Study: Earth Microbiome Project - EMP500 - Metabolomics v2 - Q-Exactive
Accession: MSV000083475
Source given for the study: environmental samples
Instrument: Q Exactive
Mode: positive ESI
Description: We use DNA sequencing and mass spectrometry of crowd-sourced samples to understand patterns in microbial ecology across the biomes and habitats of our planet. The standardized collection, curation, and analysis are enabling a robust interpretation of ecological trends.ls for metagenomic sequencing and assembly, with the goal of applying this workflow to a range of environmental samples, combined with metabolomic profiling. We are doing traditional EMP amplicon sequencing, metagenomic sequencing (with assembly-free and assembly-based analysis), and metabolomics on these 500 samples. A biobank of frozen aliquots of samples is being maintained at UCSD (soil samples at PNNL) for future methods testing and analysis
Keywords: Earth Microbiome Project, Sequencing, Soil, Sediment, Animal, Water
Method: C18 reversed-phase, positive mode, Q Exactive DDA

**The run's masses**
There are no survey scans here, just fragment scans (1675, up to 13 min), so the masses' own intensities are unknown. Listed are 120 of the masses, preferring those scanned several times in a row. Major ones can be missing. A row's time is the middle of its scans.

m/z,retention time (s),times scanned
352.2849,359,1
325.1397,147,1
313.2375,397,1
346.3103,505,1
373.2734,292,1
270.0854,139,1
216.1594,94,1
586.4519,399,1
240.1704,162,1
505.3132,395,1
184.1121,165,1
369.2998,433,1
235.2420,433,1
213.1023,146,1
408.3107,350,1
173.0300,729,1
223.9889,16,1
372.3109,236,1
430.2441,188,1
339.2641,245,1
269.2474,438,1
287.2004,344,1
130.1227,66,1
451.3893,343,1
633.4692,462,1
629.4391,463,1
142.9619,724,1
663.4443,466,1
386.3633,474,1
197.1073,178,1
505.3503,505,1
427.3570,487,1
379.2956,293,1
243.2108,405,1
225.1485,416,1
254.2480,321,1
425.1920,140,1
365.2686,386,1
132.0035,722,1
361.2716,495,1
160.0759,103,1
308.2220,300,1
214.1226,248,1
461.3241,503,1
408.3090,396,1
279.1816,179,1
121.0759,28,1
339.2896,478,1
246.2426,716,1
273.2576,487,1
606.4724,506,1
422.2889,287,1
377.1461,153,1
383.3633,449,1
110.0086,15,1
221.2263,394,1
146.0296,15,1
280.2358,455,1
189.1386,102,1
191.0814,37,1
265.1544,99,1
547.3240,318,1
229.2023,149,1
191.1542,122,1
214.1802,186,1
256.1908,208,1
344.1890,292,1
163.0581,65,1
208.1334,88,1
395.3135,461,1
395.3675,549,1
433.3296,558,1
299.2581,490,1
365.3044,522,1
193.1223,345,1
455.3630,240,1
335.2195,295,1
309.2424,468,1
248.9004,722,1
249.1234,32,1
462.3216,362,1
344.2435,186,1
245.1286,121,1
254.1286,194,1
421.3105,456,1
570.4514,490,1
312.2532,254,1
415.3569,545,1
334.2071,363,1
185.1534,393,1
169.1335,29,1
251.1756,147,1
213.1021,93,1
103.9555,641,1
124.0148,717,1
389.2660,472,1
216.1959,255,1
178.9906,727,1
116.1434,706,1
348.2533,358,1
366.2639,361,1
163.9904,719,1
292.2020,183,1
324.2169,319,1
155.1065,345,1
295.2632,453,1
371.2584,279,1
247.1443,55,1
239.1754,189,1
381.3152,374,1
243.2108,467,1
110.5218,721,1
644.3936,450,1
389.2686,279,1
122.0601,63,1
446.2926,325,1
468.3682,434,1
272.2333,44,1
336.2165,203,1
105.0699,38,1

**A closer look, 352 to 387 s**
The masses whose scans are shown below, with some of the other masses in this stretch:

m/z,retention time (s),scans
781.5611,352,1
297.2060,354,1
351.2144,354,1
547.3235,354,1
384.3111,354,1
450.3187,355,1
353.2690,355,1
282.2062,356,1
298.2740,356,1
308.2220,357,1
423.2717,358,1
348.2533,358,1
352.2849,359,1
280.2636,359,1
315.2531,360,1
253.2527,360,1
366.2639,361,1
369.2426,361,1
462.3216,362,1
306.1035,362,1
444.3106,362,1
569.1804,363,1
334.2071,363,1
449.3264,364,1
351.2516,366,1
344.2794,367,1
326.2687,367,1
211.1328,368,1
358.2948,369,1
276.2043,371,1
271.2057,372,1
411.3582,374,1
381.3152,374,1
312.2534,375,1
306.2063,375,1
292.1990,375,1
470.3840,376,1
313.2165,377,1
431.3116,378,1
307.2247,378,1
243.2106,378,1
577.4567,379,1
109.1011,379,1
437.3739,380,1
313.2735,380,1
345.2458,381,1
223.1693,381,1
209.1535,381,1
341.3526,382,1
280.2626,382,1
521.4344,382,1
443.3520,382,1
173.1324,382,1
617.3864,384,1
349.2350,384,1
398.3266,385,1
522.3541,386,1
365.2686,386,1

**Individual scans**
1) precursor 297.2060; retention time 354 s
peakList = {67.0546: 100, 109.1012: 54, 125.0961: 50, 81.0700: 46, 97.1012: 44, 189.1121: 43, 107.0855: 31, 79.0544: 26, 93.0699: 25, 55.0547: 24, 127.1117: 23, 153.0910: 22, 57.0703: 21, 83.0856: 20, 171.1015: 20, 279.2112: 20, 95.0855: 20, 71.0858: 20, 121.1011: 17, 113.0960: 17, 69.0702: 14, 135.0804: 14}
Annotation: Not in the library, but it fragments like FA 18:3;O offset by +1.9793 = +O -CH2. So [M+H]+ of C17H28O4. The formula is firmer than the structure.
Fragment ions: 55.0547 C4H7+; 57.0703 C4H9+; 67.0546 C5H7+; 69.0702 C5H9+; 71.0858 C5H11+; 79.0544 C6H7+; 81.0700 C6H9+; 83.0856 C6H11+; 93.0699 C7H9+; 95.0855 C7H11+; 97.1012 C7H13+; 107.0855 C8H11+; 109.1012 C8H13+; 113.0960 C7H13O+; 125.0961 C8H13O+; 135.0804 C9H11O+; 153.0910 C9H13O2+

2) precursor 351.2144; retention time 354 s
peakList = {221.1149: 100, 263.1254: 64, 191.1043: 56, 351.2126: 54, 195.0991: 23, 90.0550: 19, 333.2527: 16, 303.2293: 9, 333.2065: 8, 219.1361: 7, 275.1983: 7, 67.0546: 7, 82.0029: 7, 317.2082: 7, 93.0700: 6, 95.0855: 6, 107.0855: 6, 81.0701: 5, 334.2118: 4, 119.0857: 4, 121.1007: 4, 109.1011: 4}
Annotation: Best ion formula, uncertain: C18H32NaO5+. This ion alone may not settle the call.
Fragment ions: 67.0546 C5H7+; 81.0701 C6H9+; 93.0700 C7H9+; 95.0855 C7H11+; 107.0855 C8H11+; 119.0857 C9H11+; 191.1043 C10H16NaO2+; 195.0991 C9H16NaO3+; 219.1361 C12H20NaO2+; 221.1149 C11H18NaO3+; 263.1254 C13H20NaO4+ (loss of C5H12O); 275.1983 C16H28NaO2+ (loss of C2H4O3); 351.2126 precursor

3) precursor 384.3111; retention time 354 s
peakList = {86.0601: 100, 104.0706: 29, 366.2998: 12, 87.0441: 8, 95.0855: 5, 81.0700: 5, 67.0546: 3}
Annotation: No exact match. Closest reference: 3-hydroxyhexadecanoyl GABA, CCCCCCCCCCCCCC(O)CC(=O)NCCCC(=O)O ([M+H]+ 358.2952), shifted by +26.0157 (+C2H2). That gives C22H41NO4 ([M+H]+). Most simply C2H2 more (two carbons and a double bond), position undetermined.
Fragment ions: 67.0546 C5H7+; 81.0700 C6H9+; 86.0601 C4H8NO+; 87.0441 C4H7O2+; 95.0855 C7H11+; 104.0706 C4H10NO2+; 366.2998 C22H40NO3+ (loss of H2O)

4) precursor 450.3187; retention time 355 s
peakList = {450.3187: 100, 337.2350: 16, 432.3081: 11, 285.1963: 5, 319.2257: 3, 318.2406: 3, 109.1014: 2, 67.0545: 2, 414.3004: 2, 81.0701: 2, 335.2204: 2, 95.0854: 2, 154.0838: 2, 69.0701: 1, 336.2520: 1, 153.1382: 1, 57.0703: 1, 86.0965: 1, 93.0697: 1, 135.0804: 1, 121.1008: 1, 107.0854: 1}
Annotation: Best ion formula, uncertain: C24H45NNaO5+.
Fragment ions: 57.0703 C4H9+; 67.0545 C5H7+; 69.0701 C5H9+; 81.0701 C6H9+; 86.0965 C5H12N+; 93.0697 C7H9+; 95.0854 C7H11+; 107.0854 C8H11+; 109.1014 C8H13+; 135.0804 C9H11O+; 154.0838 C6H13NNaO2+; 318.2406 C18H33NNaO2+; 336.2520 C18H35NNaO3+; 337.2350 C18H34NaO4+; 432.3081 C24H43NNaO4+ (loss of H2O); 450.3187 precursor

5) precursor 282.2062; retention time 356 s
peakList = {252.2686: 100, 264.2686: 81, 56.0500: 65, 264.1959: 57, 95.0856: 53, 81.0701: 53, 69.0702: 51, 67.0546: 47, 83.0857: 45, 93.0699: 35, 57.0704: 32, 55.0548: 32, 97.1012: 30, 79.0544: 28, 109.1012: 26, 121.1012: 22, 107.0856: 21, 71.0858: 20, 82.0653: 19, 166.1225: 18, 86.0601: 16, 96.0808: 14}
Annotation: Best ion formula, uncertain: C16H28NO3+. This ion alone may not settle the call.
Fragment ions: 55.0548 C4H7+; 56.0500 C3H6N+; 57.0704 C4H9+; 67.0546 C5H7+; 69.0702 C5H9+; 71.0858 C5H11+; 79.0544 C6H7+; 81.0701 C6H9+; 82.0653 C5H8N+; 83.0857 C6H11+; 86.0601 C4H8NO+; 93.0699 C7H9+; 95.0856 C7H11+; 96.0808 C6H10N+; 97.1012 C7H13+; 107.0856 C8H11+; 109.1012 C8H13+; 166.1225 C10H16NO+; 264.1959 C16H26NO2+ (loss of H2O)

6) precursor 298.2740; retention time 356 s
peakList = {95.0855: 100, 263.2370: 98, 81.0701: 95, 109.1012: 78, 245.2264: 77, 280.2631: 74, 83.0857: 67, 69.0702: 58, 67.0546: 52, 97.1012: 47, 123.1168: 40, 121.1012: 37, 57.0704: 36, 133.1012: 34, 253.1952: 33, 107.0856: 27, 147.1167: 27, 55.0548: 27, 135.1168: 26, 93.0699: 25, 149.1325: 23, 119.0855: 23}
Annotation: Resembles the [M+H]+ spectrum of FA 18:2 (m/z 281.2475); the precursor differs by +H3N. Ion formula C18H36NO2+. Most simply ammonia added, most simply the ammonium adduct of the same compound, position undetermined. The scaffold is a hypothesis.
Fragment ions: 57.0704 C4H9+; 67.0546 C5H7+; 69.0702 C5H9+; 81.0701 C6H9+; 83.0857 C6H11+; 93.0699 C7H9+; 95.0855 C7H11+; 97.1012 C7H13+; 107.0856 C8H11+; 109.1012 C8H13+; 119.0855 C9H11+; 123.1168 C9H15+; 133.1012 C10H13+; 135.1168 C10H15+; 147.1167 C11H15+; 149.1325 C11H17+; 245.2264 C18H29+ (loss of 2 H2O + NH3); 263.2370 C18H31O+ (loss of H2O + NH3); 280.2631 C18H34NO+ (loss of H2O)

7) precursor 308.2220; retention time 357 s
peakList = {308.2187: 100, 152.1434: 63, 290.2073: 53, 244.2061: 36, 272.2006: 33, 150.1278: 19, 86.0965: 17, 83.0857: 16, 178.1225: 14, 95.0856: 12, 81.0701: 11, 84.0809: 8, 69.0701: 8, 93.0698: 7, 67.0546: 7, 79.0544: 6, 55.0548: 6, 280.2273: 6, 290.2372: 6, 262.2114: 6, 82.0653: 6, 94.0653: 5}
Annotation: Mass differences fit 2 H2O to 272.2006, CH2O2 + H2O to 244.2061. Low-mass fragments fit 152.1434 C10H18N+, 150.1278 C10H16N+, 95.0856 C7H11+, 94.0653 C6H8N+, 93.0698 C7H9+, 86.0965 C5H12N+, 84.0809 C5H10N+, 83.0857 C6H11+, 82.0653 C5H8N+, 81.0701 C6H9+, 79.0544 C6H7+, 69.0701 C5H9+, 67.0546 C5H7+.

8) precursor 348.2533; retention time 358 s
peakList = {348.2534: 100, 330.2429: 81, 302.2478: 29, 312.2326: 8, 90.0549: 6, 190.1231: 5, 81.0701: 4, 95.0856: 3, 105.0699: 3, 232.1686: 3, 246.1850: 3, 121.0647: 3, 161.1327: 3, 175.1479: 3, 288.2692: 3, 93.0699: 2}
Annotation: Ion formula C21H34NO3+; adduct and structure open.
Fragment ions: 81.0701 C6H9+; 90.0549 C3H8NO2+; 95.0856 C7H11+; 105.0699 C8H9+; 121.0647 C8H9O+; 190.1231 C12H16NO+; 232.1686 C15H22NO+; 246.1850 C16H24NO+; 302.2478 C20H32NO+ (loss of CH2O2); 312.2326 C21H30NO+ (loss of 2 H2O); 330.2429 C21H32NO2+ (loss of H2O); 348.2534 precursor

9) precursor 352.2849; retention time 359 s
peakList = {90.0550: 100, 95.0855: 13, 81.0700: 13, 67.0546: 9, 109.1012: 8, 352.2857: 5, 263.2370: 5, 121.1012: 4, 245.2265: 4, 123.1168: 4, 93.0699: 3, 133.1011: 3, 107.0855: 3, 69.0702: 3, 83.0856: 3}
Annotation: Likely formula C21H37NO3 ([M+H]+, ion C21H38NO3+).
Fragment ions: 67.0546 C5H7+; 81.0700 C6H9+; 90.0550 C3H8NO2+; 95.0855 C7H11+; 109.1012 C8H13+; 123.1168 C9H15+; 245.2265 C18H29+; 263.2370 C18H31O+ (loss of C3H7NO2); 352.2857 precursor

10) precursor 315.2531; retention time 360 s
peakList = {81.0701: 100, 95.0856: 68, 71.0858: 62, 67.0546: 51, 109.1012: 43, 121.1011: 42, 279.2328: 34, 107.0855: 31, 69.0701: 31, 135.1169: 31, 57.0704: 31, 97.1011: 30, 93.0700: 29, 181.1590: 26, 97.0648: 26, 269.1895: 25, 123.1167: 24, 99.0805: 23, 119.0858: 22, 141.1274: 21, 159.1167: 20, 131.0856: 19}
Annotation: Likely formula C18H34O4 ([M+H]+, ion C18H35O4+).
Fragment ions: 57.0704 C4H9+; 67.0546 C5H7+; 69.0701 C5H9+; 71.0858 C5H11+; 81.0701 C6H9+; 93.0700 C7H9+; 95.0856 C7H11+; 97.0648 C6H9O+; 97.1011 C7H13+; 99.0805 C6H11O+; 107.0855 C8H11+; 109.1012 C8H13+; 119.0858 C9H11+; 123.1167 C9H15+; 131.0856 C10H11+; 135.1169 C10H15+; 141.1274 C9H17O+; 159.1167 C12H15+; 181.1590 C12H21O+; 279.2328 C18H31O2+ (loss of 2 H2O)

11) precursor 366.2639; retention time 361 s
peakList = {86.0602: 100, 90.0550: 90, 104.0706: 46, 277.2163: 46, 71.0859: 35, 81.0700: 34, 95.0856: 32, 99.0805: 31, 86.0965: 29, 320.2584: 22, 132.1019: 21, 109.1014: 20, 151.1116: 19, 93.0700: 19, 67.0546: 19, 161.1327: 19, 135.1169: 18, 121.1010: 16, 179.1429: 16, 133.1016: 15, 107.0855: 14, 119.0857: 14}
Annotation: A weak lead: FA 18:3;O amide of alanine, C21H35NO4, [M+H]+.
Fragment ions: 67.0546 C5H7+; 71.0859 C5H11+; 81.0700 C6H9+; 86.0602 C4H8NO+; 86.0965 C5H12N+; 90.0550 C3H8NO2+; 93.0700 C7H9+; 95.0856 C7H11+; 99.0805 C6H11O+; 104.0706 C4H10NO2+; 107.0855 C8H11+; 109.1014 C8H13+; 119.0857 C9H11+; 132.1019 C6H14NO2+; 133.1016 C10H13+; 135.1169 C10H15+; 151.1116 C10H15O+; 161.1327 C12H17+; 179.1429 C12H19O+; 277.2163 C18H29O2+ (loss of C3H7NO2); 320.2584 C20H34NO2+ (loss of CH2O2)

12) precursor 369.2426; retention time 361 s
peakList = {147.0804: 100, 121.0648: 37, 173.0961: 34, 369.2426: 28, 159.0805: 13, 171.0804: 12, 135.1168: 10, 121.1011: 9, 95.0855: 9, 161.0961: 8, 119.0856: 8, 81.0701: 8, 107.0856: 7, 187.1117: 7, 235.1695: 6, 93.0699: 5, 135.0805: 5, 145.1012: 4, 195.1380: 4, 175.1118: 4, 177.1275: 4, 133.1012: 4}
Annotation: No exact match. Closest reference: a known compound, CC(CCCO)C1CCC2C3C(O)CC4=CC(=O)C=CC4(C)C3CCC12C ([M+H-2H2O]+ 337.2526), shifted by +31.9898 (+O2). Ion formula C24H33O3+. The scaffold is a hypothesis.
Fragment ions: 95.0855 C7H11+; 107.0856 C8H11+; 119.0856 C9H11+; 121.0648 C8H9O+; 133.1012 C10H13+; 135.1168 C10H15+; 145.1012 C11H13+; 147.0804 C10H11O+; 159.0805 C11H11O+; 161.0961 C11H13O+; 171.0804 C12H11O+; 173.0961 C12H13O+; 175.1118 C12H15O+; 187.1117 C13H15O+; 195.1380 C12H19O2+; 235.1695 C15H23O2+; 369.2426 precursor

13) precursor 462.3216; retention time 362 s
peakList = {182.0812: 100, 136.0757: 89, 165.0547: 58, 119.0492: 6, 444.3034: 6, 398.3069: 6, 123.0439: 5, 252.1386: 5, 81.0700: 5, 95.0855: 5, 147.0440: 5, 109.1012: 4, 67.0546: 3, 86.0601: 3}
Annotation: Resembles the [M+H]+ spectrum of 3-hydroxytetradecanoyl tyrosine (CCCCCCCCCCCC(O)CC(=O)NC(Cc1ccc(O)cc1)C(=O)O, m/z 408.2744); the precursor differs by +C4H6. That gives C27H43NO5 ([M+H]+).
Fragment ions: 67.0546 C5H7+; 81.0700 C6H9+; 95.0855 C7H11+; 109.1012 C8H13+; 119.0492 C8H7O+; 123.0439 C7H7O2+; 136.0757 C8H10NO+; 147.0440 C9H7O2+; 165.0547 C9H9O3+; 182.0812 C9H12NO3+

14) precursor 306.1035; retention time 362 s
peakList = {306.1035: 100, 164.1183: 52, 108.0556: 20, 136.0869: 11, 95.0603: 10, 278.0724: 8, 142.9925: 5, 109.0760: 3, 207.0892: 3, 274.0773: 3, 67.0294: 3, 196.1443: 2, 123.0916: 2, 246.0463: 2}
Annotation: C11H20N3O3PS, [M+H]+, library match (level 2). SMILES CCN(CC)c1nc(C)cc(OP(=S)(OC)OC)n1.
Fragment ions: 67.0294 C3H3N2+; 95.0603 C5H7N2+; 108.0556 C5H6N3+; 109.0760 C6H9N2+; 123.0916 C7H11N2+; 136.0869 C7H10N3+; 142.9925 C2H8O3PS+; 164.1183 C9H14N3+; 207.0892 C7H16N2O3P+ (loss of C4H5NS); 278.0724 C9H17N3O3PS+ (loss of C2H4); 306.1035 precursor

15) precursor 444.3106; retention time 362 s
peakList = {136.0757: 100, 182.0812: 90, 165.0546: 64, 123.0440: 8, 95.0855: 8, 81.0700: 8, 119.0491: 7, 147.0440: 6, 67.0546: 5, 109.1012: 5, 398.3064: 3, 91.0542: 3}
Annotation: Elutes with scan 13, and the two masses fit one molecule, C27H43NO5, as [M+H]+ there and [M+H-H2O]+ here. From this scan alone: A weak lead: FA 18:2 amide of tyrosine, C27H41NO4, [M+H]+.
Fragment ions: 67.0546 C5H7+; 81.0700 C6H9+; 95.0855 C7H11+; 109.1012 C8H13+; 119.0491 C8H7O+; 123.0440 C7H7O2+; 136.0757 C8H10NO+; 147.0440 C9H7O2+; 165.0546 C9H9O3+; 182.0812 C9H12NO3+

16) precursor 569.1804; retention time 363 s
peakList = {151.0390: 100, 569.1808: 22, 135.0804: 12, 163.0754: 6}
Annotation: Best ion formula, uncertain: C33H29O9+.
Fragment ions: 135.0804 C9H11O+; 151.0390 C8H7O3+; 163.0754 C10H11O2+; 569.1808 precursor

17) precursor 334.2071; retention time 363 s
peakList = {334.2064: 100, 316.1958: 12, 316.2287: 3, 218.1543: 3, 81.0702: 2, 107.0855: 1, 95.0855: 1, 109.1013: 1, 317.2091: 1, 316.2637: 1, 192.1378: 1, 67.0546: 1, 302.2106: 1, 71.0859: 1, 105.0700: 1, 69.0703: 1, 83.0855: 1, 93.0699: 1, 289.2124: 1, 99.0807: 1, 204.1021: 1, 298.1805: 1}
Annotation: Mass differences fit H2O to 316.1958. Low-mass fragments fit 109.1013 C8H13+, 107.0855 C8H11+, 105.0700 C8H9+, 99.0807 C6H11O+, 95.0855 C7H11+, 93.0699 C7H9+, 83.0855 C6H11+, 81.0702 C6H9+, 71.0859 C5H11+, 69.0703 C5H9+, 67.0546 C5H7+.

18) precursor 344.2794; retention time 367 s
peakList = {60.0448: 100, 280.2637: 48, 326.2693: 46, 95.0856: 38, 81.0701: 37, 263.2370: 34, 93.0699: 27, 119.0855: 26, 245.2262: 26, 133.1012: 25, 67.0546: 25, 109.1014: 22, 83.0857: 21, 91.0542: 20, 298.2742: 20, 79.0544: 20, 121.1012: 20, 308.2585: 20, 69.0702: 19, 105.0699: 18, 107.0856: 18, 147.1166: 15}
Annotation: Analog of Nephromopsic acid (CCCCCCCCCCCCCC1OC(=O)C(C)C1C(=O)O); mass difference +17.0265, +H3N. Ion formula C19H38NO4+. The scaffold is a hypothesis.
Fragment ions: 67.0546 C5H7+; 69.0702 C5H9+; 79.0544 C6H7+; 81.0701 C6H9+; 83.0857 C6H11+; 91.0542 C7H7+; 93.0699 C7H9+; 95.0856 C7H11+; 105.0699 C8H9+; 107.0856 C8H11+; 109.1014 C8H13+; 119.0855 C9H11+; 133.1012 C10H13+; 147.1166 C11H15+; 245.2262 C18H29+; 263.2370 C18H31O+; 280.2637 C18H34NO+ (loss of CH2O2 + H2O); 298.2742 C18H36NO2+ (loss of CH2O2); 308.2585 C19H34NO2+ (loss of 2 H2O); 326.2693 C19H36NO3+ (loss of H2O)

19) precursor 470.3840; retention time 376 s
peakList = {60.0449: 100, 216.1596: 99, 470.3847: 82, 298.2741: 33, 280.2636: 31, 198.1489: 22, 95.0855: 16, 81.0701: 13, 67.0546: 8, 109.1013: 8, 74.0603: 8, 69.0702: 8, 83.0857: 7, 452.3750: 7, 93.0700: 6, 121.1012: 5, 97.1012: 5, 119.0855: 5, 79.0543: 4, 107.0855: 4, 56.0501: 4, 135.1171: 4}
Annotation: A weak lead: Cer 27:2;O4, C27H51NO5, [M+H]+.
Fragment ions: 60.0449 C2H6NO+; 67.0546 C5H7+; 69.0702 C5H9+; 74.0603 C3H8NO+; 79.0543 C6H7+; 81.0701 C6H9+; 83.0857 C6H11+; 93.0700 C7H9+; 95.0855 C7H11+; 97.1012 C7H13+; 107.0855 C8H11+; 109.1013 C8H13+; 119.0855 C9H11+; 198.1489 C11H20NO2+; 216.1596 C11H22NO3+; 280.2636 C18H34NO+; 298.2741 C18H36NO2+; 470.3847 precursor

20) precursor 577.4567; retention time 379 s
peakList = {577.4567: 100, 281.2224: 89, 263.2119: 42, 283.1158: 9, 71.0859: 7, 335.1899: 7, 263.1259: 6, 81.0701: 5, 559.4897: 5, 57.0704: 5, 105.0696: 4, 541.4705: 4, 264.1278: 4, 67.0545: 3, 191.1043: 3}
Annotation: Low-mass fragments fit 81.0701 C6H9+, 71.0859 C5H11+.

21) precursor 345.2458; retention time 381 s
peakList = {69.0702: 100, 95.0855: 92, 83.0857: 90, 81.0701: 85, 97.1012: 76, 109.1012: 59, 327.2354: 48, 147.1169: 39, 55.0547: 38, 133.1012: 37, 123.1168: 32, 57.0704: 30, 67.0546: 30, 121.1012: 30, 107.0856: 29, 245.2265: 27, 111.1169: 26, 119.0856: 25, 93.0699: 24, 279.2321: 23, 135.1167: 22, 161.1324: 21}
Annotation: Ranked ion formulas (unconfirmed): C19H37O3S+ 0.75. Under C19H37O3S+: peaks explained: 327.2354 C19H35O2S+, 279.2321 C18H31O2+, 245.2265 C18H29+, 161.1324 C12H17+, 147.1169 C11H15+, 135.1167 C10H15+, 133.1012 C10H13+, 123.1168 C9H15+, 119.0856 C9H11+, 111.1169 C8H15+, 109.1012 C8H13+, 107.0856 C8H11+, 97.1012 C7H13+, 95.0855 C7H11+, 93.0699 C7H9+, 83.0857 C6H11+, 81.0701 C6H9+, 69.0702 C5H9+, 67.0546 C5H7+, 57.0704 C4H9+, 55.0547 C4H7+. Mass differences fit H2O to 327.2354.

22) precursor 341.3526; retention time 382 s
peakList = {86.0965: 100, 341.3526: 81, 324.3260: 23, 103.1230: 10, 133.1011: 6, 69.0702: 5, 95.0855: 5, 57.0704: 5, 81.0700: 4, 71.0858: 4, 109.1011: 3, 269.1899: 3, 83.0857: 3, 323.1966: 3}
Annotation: Likely formula C21H44N2O ([M+H]+, ion C21H45N2O+).
Structure candidates for C21H44N2O [M+H]+, most likely first: N-(5-aminopentyl)hexadecanamide, CCCCCCCCCCCCCCCC(=O)NCCCCCN (in silico) (0.11); none of these (0.89)
Fragment ions: 57.0704 C4H9+; 69.0702 C5H9+; 86.0965 C5H12N+; 95.0855 C7H11+; 103.1230 C5H15N2+; 133.1011 C10H13+; 324.3260 C21H42NO+ (loss of NH3); 341.3526 precursor

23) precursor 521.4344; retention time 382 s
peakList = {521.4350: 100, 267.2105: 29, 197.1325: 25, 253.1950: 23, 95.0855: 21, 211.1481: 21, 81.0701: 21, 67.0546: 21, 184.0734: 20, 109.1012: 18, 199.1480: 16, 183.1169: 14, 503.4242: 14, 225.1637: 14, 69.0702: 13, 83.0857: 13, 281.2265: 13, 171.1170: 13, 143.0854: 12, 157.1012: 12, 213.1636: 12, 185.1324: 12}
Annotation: The ion is best explained as C36H57O2+.
Fragment ions: 67.0546 C5H7+; 69.0702 C5H9+; 81.0701 C6H9+; 83.0857 C6H11+; 95.0855 C7H11+; 109.1012 C8H13+; 143.0854 C11H11+; 157.1012 C12H13+; 171.1170 C13H15+; 183.1169 C14H15+; 185.1324 C14H17+; 197.1325 C15H17+; 199.1480 C15H19+; 211.1481 C16H19+; 213.1636 C16H21+; 225.1637 C17H21+; 253.1950 C19H25+; 267.2105 C20H27+; 281.2265 C21H29+; 503.4242 C36H55O+ (loss of H2O); 521.4350 precursor

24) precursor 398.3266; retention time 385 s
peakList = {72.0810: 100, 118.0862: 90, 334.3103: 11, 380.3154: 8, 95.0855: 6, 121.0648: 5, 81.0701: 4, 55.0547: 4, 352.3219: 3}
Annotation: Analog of 3-hydroxyheptadecanoyl valine (CCCCCCCCCCCCCCC(O)CC(=O)NC(C(=O)O)C(C)C); mass difference +12.0000, +C. Likely C23H43NO4, observed as [M+H]+.
Fragment ions: 55.0547 C4H7+; 72.0810 C4H10N+; 81.0701 C6H9+; 95.0855 C7H11+; 118.0862 C5H12NO2+; 334.3103 C22H40NO+ (loss of CH2O2 + H2O); 352.3219 C22H42NO2+ (loss of CH2O2); 380.3154 C23H42NO3+ (loss of H2O)

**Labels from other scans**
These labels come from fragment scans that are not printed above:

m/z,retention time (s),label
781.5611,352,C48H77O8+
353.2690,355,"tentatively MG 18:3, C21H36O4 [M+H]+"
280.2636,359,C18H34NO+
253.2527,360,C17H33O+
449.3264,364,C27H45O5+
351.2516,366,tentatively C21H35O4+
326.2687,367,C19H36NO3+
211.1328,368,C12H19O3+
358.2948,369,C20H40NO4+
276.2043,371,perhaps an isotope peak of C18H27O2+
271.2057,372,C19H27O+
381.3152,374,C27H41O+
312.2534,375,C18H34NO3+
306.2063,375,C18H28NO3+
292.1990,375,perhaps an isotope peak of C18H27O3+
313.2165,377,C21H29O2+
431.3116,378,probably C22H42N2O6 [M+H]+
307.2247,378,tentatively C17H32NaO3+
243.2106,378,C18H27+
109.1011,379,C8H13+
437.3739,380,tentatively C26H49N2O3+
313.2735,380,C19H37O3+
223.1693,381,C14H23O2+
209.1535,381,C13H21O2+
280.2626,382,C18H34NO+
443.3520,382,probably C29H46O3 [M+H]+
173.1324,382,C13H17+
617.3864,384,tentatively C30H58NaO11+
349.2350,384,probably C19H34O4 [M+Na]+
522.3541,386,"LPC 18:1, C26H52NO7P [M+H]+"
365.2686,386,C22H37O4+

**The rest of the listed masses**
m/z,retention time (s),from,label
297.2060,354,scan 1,probably C17H28O4 [M+H]+
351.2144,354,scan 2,tentatively C18H32NaO5+
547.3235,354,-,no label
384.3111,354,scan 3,probably C22H41NO4 [M+H]+
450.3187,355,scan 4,tentatively C24H45NNaO5+
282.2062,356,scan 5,tentatively C16H28NO3+
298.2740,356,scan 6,C18H36NO2+
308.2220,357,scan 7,no label
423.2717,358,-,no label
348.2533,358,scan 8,C21H34NO3+
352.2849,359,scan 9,probably C21H37NO3 [M+H]+
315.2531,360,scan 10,probably C18H34O4 [M+H]+
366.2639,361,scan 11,"tentatively FA 18:3;O amide of alanine, C21H35NO4 [M+H]+"
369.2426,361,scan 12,C24H33O3+
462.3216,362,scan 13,probably C27H43NO5 [M+H]+
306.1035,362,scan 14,"putatively CCN(CC)c1nc(C)cc(OP(=S)(OC)OC)n1, C11H20N3O3PS [M+H]+"
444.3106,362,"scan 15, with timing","tentatively FA 18:2 amide of tyrosine, C27H41NO4 [M+H]+, though it may just be [M+H-H2O]+ of the molecule that gives 462.3216 (C27H43NO5)"
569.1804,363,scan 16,tentatively C33H29O9+
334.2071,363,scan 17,no label
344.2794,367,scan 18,C19H38NO4+
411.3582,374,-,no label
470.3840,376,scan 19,"tentatively Cer 27:2;O4, C27H51NO5 [M+H]+"
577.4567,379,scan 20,no label
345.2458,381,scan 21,no label
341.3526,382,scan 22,probably C21H44N2O [M+H]+
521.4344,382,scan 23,C36H57O2+
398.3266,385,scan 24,probably C23H43NO4 [M+H]+